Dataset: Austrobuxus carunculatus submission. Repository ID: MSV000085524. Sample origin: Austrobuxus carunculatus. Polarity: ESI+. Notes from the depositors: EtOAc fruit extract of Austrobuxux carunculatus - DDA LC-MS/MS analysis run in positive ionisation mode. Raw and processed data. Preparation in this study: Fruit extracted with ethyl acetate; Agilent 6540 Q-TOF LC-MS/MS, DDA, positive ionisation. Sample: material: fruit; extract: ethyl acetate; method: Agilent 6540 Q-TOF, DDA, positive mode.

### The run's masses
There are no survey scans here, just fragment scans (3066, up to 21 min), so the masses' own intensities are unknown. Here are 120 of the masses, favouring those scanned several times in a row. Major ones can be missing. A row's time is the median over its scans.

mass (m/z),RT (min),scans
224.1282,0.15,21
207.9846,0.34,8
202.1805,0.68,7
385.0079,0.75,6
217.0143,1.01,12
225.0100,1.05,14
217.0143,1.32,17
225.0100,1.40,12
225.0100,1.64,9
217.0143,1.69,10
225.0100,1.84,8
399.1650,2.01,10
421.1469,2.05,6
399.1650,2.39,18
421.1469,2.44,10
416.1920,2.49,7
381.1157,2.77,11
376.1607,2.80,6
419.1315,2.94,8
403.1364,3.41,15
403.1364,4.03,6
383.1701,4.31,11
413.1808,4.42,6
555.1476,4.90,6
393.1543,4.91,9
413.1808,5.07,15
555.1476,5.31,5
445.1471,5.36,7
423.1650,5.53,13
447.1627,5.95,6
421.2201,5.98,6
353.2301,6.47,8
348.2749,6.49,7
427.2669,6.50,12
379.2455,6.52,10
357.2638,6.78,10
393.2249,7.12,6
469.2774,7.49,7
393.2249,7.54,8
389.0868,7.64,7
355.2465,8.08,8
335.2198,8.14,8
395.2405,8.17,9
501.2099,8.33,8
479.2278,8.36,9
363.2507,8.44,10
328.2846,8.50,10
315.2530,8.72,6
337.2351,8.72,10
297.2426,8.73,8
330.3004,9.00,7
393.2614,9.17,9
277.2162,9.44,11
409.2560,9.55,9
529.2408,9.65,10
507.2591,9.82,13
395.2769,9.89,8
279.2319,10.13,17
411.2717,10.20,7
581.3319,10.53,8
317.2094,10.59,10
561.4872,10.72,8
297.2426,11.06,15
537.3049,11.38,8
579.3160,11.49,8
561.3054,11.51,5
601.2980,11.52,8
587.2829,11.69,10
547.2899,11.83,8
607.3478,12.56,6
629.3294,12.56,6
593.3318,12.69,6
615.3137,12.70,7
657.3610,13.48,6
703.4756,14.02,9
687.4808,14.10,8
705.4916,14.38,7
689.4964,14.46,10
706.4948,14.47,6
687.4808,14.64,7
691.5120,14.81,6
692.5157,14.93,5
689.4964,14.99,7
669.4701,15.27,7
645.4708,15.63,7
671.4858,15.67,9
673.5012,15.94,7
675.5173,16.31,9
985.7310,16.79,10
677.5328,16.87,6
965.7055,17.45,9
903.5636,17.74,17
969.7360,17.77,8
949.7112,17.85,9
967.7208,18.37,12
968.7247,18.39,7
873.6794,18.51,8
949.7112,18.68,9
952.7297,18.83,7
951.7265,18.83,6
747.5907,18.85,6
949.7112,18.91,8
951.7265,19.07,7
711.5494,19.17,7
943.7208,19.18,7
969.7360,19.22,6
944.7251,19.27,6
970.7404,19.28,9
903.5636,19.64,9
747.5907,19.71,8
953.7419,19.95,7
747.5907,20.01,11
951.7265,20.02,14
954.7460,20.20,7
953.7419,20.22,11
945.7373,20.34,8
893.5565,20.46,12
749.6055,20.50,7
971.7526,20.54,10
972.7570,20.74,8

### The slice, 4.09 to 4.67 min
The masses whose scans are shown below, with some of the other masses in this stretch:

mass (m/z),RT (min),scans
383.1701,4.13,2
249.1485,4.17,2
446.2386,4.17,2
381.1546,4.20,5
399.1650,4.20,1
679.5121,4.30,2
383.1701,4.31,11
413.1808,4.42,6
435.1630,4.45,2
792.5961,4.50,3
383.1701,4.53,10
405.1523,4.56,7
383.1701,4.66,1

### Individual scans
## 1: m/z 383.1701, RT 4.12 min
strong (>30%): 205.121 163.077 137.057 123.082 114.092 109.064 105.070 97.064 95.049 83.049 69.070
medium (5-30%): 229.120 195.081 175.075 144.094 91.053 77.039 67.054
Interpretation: Ion formula probably C19H27O8+.
Fragment ions: 67.054 C5H7+ | 69.070 C5H9+ | 77.039 C6H5+ | 83.049 C5H7O+ | 91.053 C7H7+ | 95.049 C6H7O+ | 97.064 C6H9O+ | 105.070 C8H9+ | 109.064 C7H9O+ | 144.094 C11H12+• | 175.075 C11H11O2+ | 205.121 C13H17O2+ (loss of C6H10O6)

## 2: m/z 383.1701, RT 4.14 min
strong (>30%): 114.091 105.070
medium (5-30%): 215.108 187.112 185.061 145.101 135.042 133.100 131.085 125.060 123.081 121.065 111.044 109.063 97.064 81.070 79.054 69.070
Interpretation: Ion C19H27O8+, likely [M+H]+ of C19H26O8; structure open.
Fragment ions: 69.070 C5H9+ | 79.054 C6H7+ | 81.070 C6H9+ | 97.064 C6H9O+ | 105.070 C8H9+ | 111.044 C6H7O2+ | 121.065 C8H9O+ | 123.081 C8H11O+ | 125.060 C7H9O2+ | 131.085 C10H11+ | 133.100 C10H13+ | 145.101 C11H13+ | 187.112 C13H15O+ (loss of C6H12O7)
Candidates for C19H26O8 [M+H]+, with the chance of each: CC(=O)OCC12CCC3(C)OC3C1OC1C(O)C(OC(C)=O)C2(C)C12CO2 (0.18) | 7,8-Dihydroxy calonectrin, CC(=O)OCC12C(C=C(C)C(O)C1O)OC1C(OC(C)=O)CC2(C)C12CO2 (0.12) | CC(=O)OCC12CCC(CO)=CC1OC1C(O)C(OC(C)=O)C2(C)C12CO2 (in silico) (0.03) | something else (0.67)

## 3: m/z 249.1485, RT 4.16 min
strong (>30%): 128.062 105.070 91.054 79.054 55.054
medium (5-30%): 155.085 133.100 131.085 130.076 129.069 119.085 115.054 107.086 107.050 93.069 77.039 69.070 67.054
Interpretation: Ion formula C15H21O3+; adduct and structure open.
Fragment ions: 55.054 C4H7+ (loss of C11H14O3) | 67.054 C5H7+ (loss of C10H14O3) | 69.070 C5H9+ (loss of C10H12O3) | 77.039 C6H5+ (loss of C9H16O3) | 79.054 C6H7+ (loss of C9H14O3) | 91.054 C7H7+ (loss of C8H14O3) | 93.069 C7H9+ (loss of C8H12O3) | 105.070 C8H9+ (loss of C7H12O3) | 107.086 C8H11+ (loss of C7H10O3) | 115.054 C9H7+ (loss of C6H14O3) | 119.085 C9H11+ (loss of C6H10O3) | 128.062 C10H8+• | 129.069 C10H9+ (loss of C5H12O3) | 131.085 C10H11+ (loss of C5H10O3) | 133.100 C10H13+ (loss of C5H8O3) | 155.085 C12H11+

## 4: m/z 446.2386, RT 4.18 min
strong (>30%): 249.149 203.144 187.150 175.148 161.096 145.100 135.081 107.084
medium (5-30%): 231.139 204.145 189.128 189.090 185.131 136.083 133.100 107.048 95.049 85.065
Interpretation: Ion C21H36NO9+, likely [M+NH4]+ of C21H32O9; structure open.
Fragment ions: 85.065 C5H9O+ | 95.049 C6H7O+ | 135.081 C9H11O+ | 145.100 C11H13+ | 161.096 C11H13O+ | 175.148 C13H19+ | 189.128 C13H17O+ | 203.144 C14H19O+ | 249.149 C15H21O3+ (loss of C6H15NO6)
Candidates for C21H32O9 [M+NH4]+, with the chance of each: C=CC1(C)CC(O)C2C(C)C(=O)OC2C1C(C)=COC1OC(CO)C(O)C(O)C1O (0.04) | C=C(C(=O)O)C1CC(OC2OC(CO)C(O)C(O)C2O)C(=C)C2CCC(C)(O)C2C1 (0.03) | CC1=CCC(OC2OC(CO)C(O)C(O)C2O)C(C)=CC2OC(=O)C(C)C2CC1O (0.03) | something else (0.90)

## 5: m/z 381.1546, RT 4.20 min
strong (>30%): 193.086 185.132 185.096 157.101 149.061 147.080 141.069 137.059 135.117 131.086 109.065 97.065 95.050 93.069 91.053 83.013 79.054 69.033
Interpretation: Likely Pretoxin, C=C(C)C1C2OC(=O)C1C1(O)C3OC3C3(CC(C(C)O)C(=O)O3)C1(C)C2O or a close isomer (C19H24O8, [M+H]+).
Fragment ions: 69.033 C4H5O+ | 79.054 C6H7+ | 83.013 C4H3O2+ | 91.053 C7H7+ | 95.050 C6H7O+ | 97.065 C6H9O+ | 109.065 C7H9O+ | 131.086 C10H11+ | 135.117 C10H15+ | 137.059 C8H9O2+ | 147.080 C10H11O+ | 157.101 C12H13+ | 185.096 C13H13O+ (loss of C6H12O7) | 185.132 C14H17+ (loss of C5H8O8) | 193.086 C11H13O3+ (loss of C8H12O5)
Candidates for C19H24O8 [M+H]+, with the chance of each: Pretoxin, C=C(C)C1C2OC(=O)C1C1(O)C3OC3C3(CC(C(C)O)C(=O)O3)C1(C)C2O (0.50) | something else (0.50)

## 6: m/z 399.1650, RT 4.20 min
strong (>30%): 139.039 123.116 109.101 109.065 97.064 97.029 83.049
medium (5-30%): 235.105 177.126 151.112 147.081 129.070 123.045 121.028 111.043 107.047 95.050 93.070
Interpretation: Ion formula probably C19H27O9+.
Fragment ions: 83.049 C5H7O+ | 93.070 C7H9+ | 95.050 C6H7O+ | 97.029 C5H5O2+ | 97.064 C6H9O+ | 109.065 C7H9O+ | 109.101 C8H13+ | 111.043 C6H7O2+ | 121.028 C7H5O2+ | 123.045 C7H7O2+ | 123.116 C9H15+ | 129.070 C10H9+ | 139.039 C7H7O3+ | 151.112 C10H15O+ | 177.126 C12H17O+

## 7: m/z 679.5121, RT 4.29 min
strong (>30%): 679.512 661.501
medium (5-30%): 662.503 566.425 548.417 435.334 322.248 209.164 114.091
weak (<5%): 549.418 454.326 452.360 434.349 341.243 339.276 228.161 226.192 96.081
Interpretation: Tentatively O=C1CCCCCNC(=O)CCCCCNC(=O)CCCCCNC(=O)CCCCCNC(=O)CCCCCNC(=O)CCCCCN1 (C36H66N6O6, [M+H]+).
Fragment ions: 96.081 C6H10N+ | 114.091 C6H12NO+ | 226.192 C12H24N3O+ | 322.248 C18H32N3O2+ | 339.276 C18H35N4O2+ | 434.349 C24H44N5O2+ | 548.417 C30H54N5O4+ (loss of C6H13NO2) | 661.501 C36H65N6O5+ (loss of H2O) | 679.512 C36H67N6O6+ precursor
Candidates for C36H66N6O6 [M+H]+, with the chance of each: O=C1CCCCCNC(=O)CCCCCNC(=O)CCCCCNC(=O)CCCCCNC(=O)CCCCCNC(=O)CCCCCN1 (0.60) | something else (0.40)

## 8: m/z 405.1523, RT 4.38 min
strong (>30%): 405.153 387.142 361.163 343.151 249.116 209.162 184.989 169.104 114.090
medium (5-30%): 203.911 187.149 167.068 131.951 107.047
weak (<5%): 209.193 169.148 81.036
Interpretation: Ion formula probably C19H26NaO8+.

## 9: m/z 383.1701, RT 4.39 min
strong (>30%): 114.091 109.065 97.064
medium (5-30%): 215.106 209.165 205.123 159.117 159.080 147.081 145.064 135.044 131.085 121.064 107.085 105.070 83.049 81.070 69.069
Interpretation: Ion C19H27O8+, likely [M+H]+ of C19H26O8; structure open.
Fragment ions: 69.069 C5H9+ | 81.070 C6H9+ | 83.049 C5H7O+ | 97.064 C6H9O+ | 105.070 C8H9+ | 107.085 C8H11+ | 109.065 C7H9O+ | 121.064 C8H9O+ | 131.085 C10H11+ | 135.044 C8H7O2+ | 145.064 C10H9O+ | 147.081 C10H11O+ | 159.080 C11H11O+ | 159.117 C12H15+ | 215.106 C14H15O2+ (loss of C5H12O6)

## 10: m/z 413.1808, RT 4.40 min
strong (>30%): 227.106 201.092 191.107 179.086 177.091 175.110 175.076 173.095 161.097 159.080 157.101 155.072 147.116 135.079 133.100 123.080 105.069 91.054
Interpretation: Ion formula probably C20H29O9+.
Fragment ions: 91.054 C7H7+ | 105.069 C8H9+ | 123.080 C8H11O+ | 133.100 C10H13+ | 135.079 C9H11O+ | 157.101 C12H13+ | 159.080 C11H11O+ | 173.095 C12H13O+ | 175.076 C11H11O2+ | 177.091 C11H13O2+ | 179.086 C14H11+ | 191.107 C12H15O2+ | 201.092 C13H13O2+ | 227.106 C15H15O2+

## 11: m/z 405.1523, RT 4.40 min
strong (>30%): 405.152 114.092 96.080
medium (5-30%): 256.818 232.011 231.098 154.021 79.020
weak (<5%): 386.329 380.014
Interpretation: Ion formula probably C19H26NaO8+. Another ion of the same compound would help confirm this. Some main peaks are unassigned, so the spectrum may be mixed.

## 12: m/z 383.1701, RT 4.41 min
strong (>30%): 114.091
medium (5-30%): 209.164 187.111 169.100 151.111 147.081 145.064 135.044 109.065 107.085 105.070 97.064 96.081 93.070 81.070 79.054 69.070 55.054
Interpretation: Ion C19H27O8+, likely [M+H]+ of C19H26O8; structure open. Some main peaks are unassigned, so the spectrum may be mixed.

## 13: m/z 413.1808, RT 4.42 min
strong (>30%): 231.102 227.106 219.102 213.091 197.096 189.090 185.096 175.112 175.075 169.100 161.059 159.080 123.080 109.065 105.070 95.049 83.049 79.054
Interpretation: Ion formula probably C20H29O9+.
Fragment ions: 79.054 C6H7+ | 83.049 C5H7O+ | 95.049 C6H7O+ | 105.070 C8H9+ | 109.065 C7H9O+ | 123.080 C8H11O+ | 159.080 C11H11O+ | 161.059 C10H9O2+ | 169.100 C13H13+ | 175.075 C11H11O2+ | 175.112 C12H15O+ | 185.096 C13H13O+ | 189.090 C12H13O2+ | 197.096 C14H13O+ | 213.091 C14H13O2+ | 219.102 C13H15O3+ (loss of C7H14O6) | 227.106 C15H15O2+ | 231.102 C14H15O3+ (loss of C6H14O6)

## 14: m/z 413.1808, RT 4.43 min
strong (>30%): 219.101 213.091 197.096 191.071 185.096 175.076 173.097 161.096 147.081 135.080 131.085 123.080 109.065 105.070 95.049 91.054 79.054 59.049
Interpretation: Ion formula probably C20H29O9+.
Fragment ions: 59.049 C3H7O+ | 79.054 C6H7+ | 91.054 C7H7+ | 95.049 C6H7O+ | 105.070 C8H9+ | 109.065 C7H9O+ | 123.080 C8H11O+ | 131.085 C10H11+ | 135.080 C9H11O+ | 147.081 C10H11O+ | 161.096 C11H13O+ | 173.097 C12H13O+ | 175.076 C11H11O2+ | 185.096 C13H13O+ | 197.096 C14H13O+ | 213.091 C14H13O2+ | 219.101 C13H15O3+ (loss of C7H14O6)

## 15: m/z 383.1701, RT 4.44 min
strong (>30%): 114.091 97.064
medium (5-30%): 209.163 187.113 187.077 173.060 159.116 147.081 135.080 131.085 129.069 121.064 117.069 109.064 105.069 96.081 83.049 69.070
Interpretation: Ion C19H27O8+, likely [M+H]+ of C19H26O8; structure open.
Fragment ions: 69.070 C5H9+ | 83.049 C5H7O+ | 97.064 C6H9O+ | 105.069 C8H9+ | 109.064 C7H9O+ | 117.069 C9H9+ | 121.064 C8H9O+ | 129.069 C10H9+ | 131.085 C10H11+ | 135.080 C9H11O+ | 147.081 C10H11O+ | 173.060 C11H9O2+
Candidates for C19H26O8 [M+H]+, with the chance of each: CC(=O)OCC12CCC3(C)OC3C1OC1C(O)C(OC(C)=O)C2(C)C12CO2 (0.18) | something else (0.82)

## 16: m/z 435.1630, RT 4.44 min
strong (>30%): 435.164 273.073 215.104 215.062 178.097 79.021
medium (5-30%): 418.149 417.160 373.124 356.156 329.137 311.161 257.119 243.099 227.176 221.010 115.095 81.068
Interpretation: Ion formula probably C20H28NaO9+. Another ion of the same compound would help confirm this.
Fragment ions: 215.104 C12H16NaO2+ | 243.099 C13H16NaO3+ (loss of C7H12O6) | 273.073 C13H14NaO5+ (loss of C7H14O4) | 311.161 C18H24NaO3+ (loss of C2H4O6) | 329.137 C19H21O5+ | 373.124 C18H22NaO7+ (loss of C2H6O2) | 435.164 C20H28NaO9+ precursor

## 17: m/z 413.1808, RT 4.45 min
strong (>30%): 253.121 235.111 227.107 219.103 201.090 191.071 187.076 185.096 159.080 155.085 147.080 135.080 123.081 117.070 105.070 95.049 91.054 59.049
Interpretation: Ion C20H29O9+, likely [M+H]+ of C20H28O9; structure open.
Fragment ions: 59.049 C3H7O+ | 91.054 C7H7+ | 95.049 C6H7O+ | 105.070 C8H9+ | 117.070 C9H9+ | 123.081 C8H11O+ | 135.080 C9H11O+ | 147.080 C10H11O+ | 155.085 C12H11+ | 159.080 C11H11O+ | 185.096 C13H13O+ | 187.076 C12H11O2+ | 191.071 C11H11O3+ | 201.090 C13H13O2+ | 227.107 C15H15O2+ | 235.111 C17H15O+ | 253.121 C17H17O2+
Candidates for C20H28O9 [M+H]+, with the chance of each: Austrobuxusin K, COC(C)C1(O)CC2(OC1=O)C1OC1C1(O)C3C(=O)OC(C3C(C)C)C(O)C21C (0.15) | COC1C(O)C2C(=C3C(O)C(O)C4(CC(C(C)O)C(=O)O4)C31C)C(=O)OC2(C)C (0.07) | COC1C2OC(=O)C(C2(O)C(C)C)C2(O)C3OC3C3(CC(C(C)O)C(=O)O3)C12C (in silico) (0.05) | COC1C2OC(=O)C(C2C(C)(C)O)C2(O)C3OC3C3(CC(C(C)O)C(=O)O3)C12C (0.04) | something else (0.69)

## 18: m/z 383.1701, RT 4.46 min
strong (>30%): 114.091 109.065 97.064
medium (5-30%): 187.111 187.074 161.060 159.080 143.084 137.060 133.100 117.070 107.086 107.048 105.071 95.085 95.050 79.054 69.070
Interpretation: Ion C19H27O8+, likely [M+H]+ of C19H26O8; structure open.
Fragment ions: 69.070 C5H9+ | 79.054 C6H7+ | 95.050 C6H7O+ | 95.085 C7H11+ | 97.064 C6H9O+ | 105.071 C8H9+ | 107.048 C7H7O+ | 107.086 C8H11+ | 109.065 C7H9O+ | 117.070 C9H9+ | 137.060 C8H9O2+ | 159.080 C11H11O+ | 161.060 C10H9O2+ | 187.074 C12H11O2+ (loss of C7H16O6) | 187.111 C13H15O+ (loss of C6H12O7)

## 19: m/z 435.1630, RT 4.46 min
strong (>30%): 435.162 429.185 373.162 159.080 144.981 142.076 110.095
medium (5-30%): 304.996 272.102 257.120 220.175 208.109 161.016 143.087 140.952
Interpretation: Comes out with scan 17, and the two masses fit one molecule, C20H28O9, as [M+H]+ there and [M+Na]+ here. That would make the ion C20H28NaO9+.

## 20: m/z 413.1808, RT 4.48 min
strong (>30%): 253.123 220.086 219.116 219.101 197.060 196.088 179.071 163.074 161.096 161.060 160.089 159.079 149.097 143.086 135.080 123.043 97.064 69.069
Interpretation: Ion formula probably C20H29O9+.
Fragment ions: 69.069 C5H9+ | 97.064 C6H9O+ | 123.043 C7H7O2+ | 135.080 C9H11O+ | 143.086 C11H11+ | 159.079 C11H11O+ | 160.089 C11H12O+• | 161.060 C10H9O2+ | 161.096 C11H13O+ | 163.074 C10H11O2+ | 179.071 C10H11O3+ | 196.088 C14H12O+• | 197.060 C13H9O2+ | 219.101 C13H15O3+ (loss of C7H14O6) | 219.116 C17H15+

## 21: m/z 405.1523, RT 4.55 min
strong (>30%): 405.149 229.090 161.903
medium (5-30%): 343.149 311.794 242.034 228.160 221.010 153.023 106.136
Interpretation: Comes out with scan 15, and the two masses fit one molecule, C19H26O8, as [M+H]+ there and [M+Na]+ here. So this ion is probably C19H26NaO8+.

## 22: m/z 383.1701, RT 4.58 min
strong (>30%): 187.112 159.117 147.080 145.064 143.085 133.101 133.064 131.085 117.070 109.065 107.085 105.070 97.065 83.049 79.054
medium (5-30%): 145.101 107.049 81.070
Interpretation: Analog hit: Pretoxin | C=C(C)C1C2OC(=O)C1C1(O)C3OC3C3(CC(C(C)O)C(=O)O3)C1(C)C2O | [M+H]+ | delta +2.0157 | +H2. 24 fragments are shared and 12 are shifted. So [M+H]+ of C19H26O8. The scaffold is a hypothesis.
Fragment ions: 79.054 C6H7+ | 81.070 C6H9+ | 83.049 C5H7O+ | 97.065 C6H9O+ | 105.070 C8H9+ | 107.049 C7H7O+ | 107.085 C8H11+ | 109.065 C7H9O+ | 117.070 C9H9+ | 131.085 C10H11+ | 133.064 C9H9O+ | 133.101 C10H13+ | 143.085 C11H11+ | 145.064 C10H9O+ | 145.101 C11H13+ | 147.080 C10H11O+ | 159.117 C12H15+ | 187.112 C13H15O+ (loss of C6H12O7)

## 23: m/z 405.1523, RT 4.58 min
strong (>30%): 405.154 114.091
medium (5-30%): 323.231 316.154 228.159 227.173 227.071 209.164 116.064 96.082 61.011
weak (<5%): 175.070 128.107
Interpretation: Elutes with scan 15, and the two masses fit one molecule, C19H26O8, as [M+H]+ there and [M+Na]+ here. So this ion is probably C19H26NaO8+.

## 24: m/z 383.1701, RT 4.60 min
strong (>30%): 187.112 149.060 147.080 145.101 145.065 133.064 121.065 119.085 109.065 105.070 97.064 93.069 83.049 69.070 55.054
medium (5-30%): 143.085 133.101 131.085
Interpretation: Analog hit: Pretoxin | C=C(C)C1C2OC(=O)C1C1(O)C3OC3C3(CC(C(C)O)C(=O)O3)C1(C)C2O | [M+H]+ | delta +2.0157 | +H2. 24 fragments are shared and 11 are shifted. That gives C19H26O8 ([M+H]+). The link is tentative.
Fragment ions: 55.054 C4H7+ | 69.070 C5H9+ | 83.049 C5H7O+ | 93.069 C7H9+ | 97.064 C6H9O+ | 105.070 C8H9+ | 109.065 C7H9O+ | 119.085 C9H11+ | 121.065 C8H9O+ | 131.085 C10H11+ | 133.064 C9H9O+ | 133.101 C10H13+ | 143.085 C11H11+ | 145.065 C10H9O+ | 145.101 C11H13+ | 147.080 C10H11O+ | 149.060 C9H9O2+ | 187.112 C13H15O+ (loss of C6H12O7)

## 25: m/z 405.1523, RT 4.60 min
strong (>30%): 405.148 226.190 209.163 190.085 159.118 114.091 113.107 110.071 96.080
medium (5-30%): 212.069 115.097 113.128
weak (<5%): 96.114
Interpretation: Elutes with scan 15, and together they fit one molecule, C19H26O8, as [M+H]+ there and [M+Na]+ here. From this scan alone: Fragments with one fitting formula: 114.091 C6H12NO+, 113.107 C6H13N2+, 110.071 C5H8N3+, 96.080 C6H10N+. No formula scored well. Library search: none.

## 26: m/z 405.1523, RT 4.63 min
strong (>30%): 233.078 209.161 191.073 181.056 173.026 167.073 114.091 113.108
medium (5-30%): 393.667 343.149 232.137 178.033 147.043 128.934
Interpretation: Comes out with scan 15, and together they fit one molecule, C19H26O8, as [M+H]+ there and [M+Na]+ here. The ion is then C19H26NaO8+.

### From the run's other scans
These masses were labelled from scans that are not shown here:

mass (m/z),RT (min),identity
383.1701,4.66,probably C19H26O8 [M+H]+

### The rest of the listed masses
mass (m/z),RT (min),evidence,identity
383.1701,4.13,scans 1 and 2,probably C19H26O8 [M+H]+
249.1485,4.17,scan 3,C15H21O3+
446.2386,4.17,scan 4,probably C21H32O9 [M+NH4]+
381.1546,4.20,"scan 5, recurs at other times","likely Pretoxin or an isomer, C19H24O8 [M+H]+ (perhaps background, or a peak's tail)"
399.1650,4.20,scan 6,tentatively C19H27O9+
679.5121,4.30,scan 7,"tentatively O=C1CCCCCNC(=O)CCCCCNC(=O)CCCCCNC(=O)CCCCCNC(=O)CCCCCNC(=O)CCCCCN1, C36H66N6O6 [M+H]+, usually a lab contaminant"
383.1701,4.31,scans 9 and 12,probably C19H26O8 [M+H]+
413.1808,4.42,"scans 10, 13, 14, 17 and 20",probably C20H28O9 [M+H]+
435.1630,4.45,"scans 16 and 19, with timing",probably [M+Na]+ of the molecule that gives 413.1808 (C20H28O9)
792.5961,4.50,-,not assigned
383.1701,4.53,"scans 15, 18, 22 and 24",probably C19H26O8 [M+H]+
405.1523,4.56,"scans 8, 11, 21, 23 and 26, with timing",probably [M+Na]+ of the molecule that gives 383.1701 (C19H26O8)

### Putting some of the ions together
- At 4.42 min, 2 masses probably come from one molecule, C20H28O9: 413.1808 [M+H]+ and 435.1630 [M+Na]+.
- At 4.53 min, 2 masses probably come from one molecule, C19H26O8: 383.1701 [M+H]+ and 405.1523 [M+Na]+.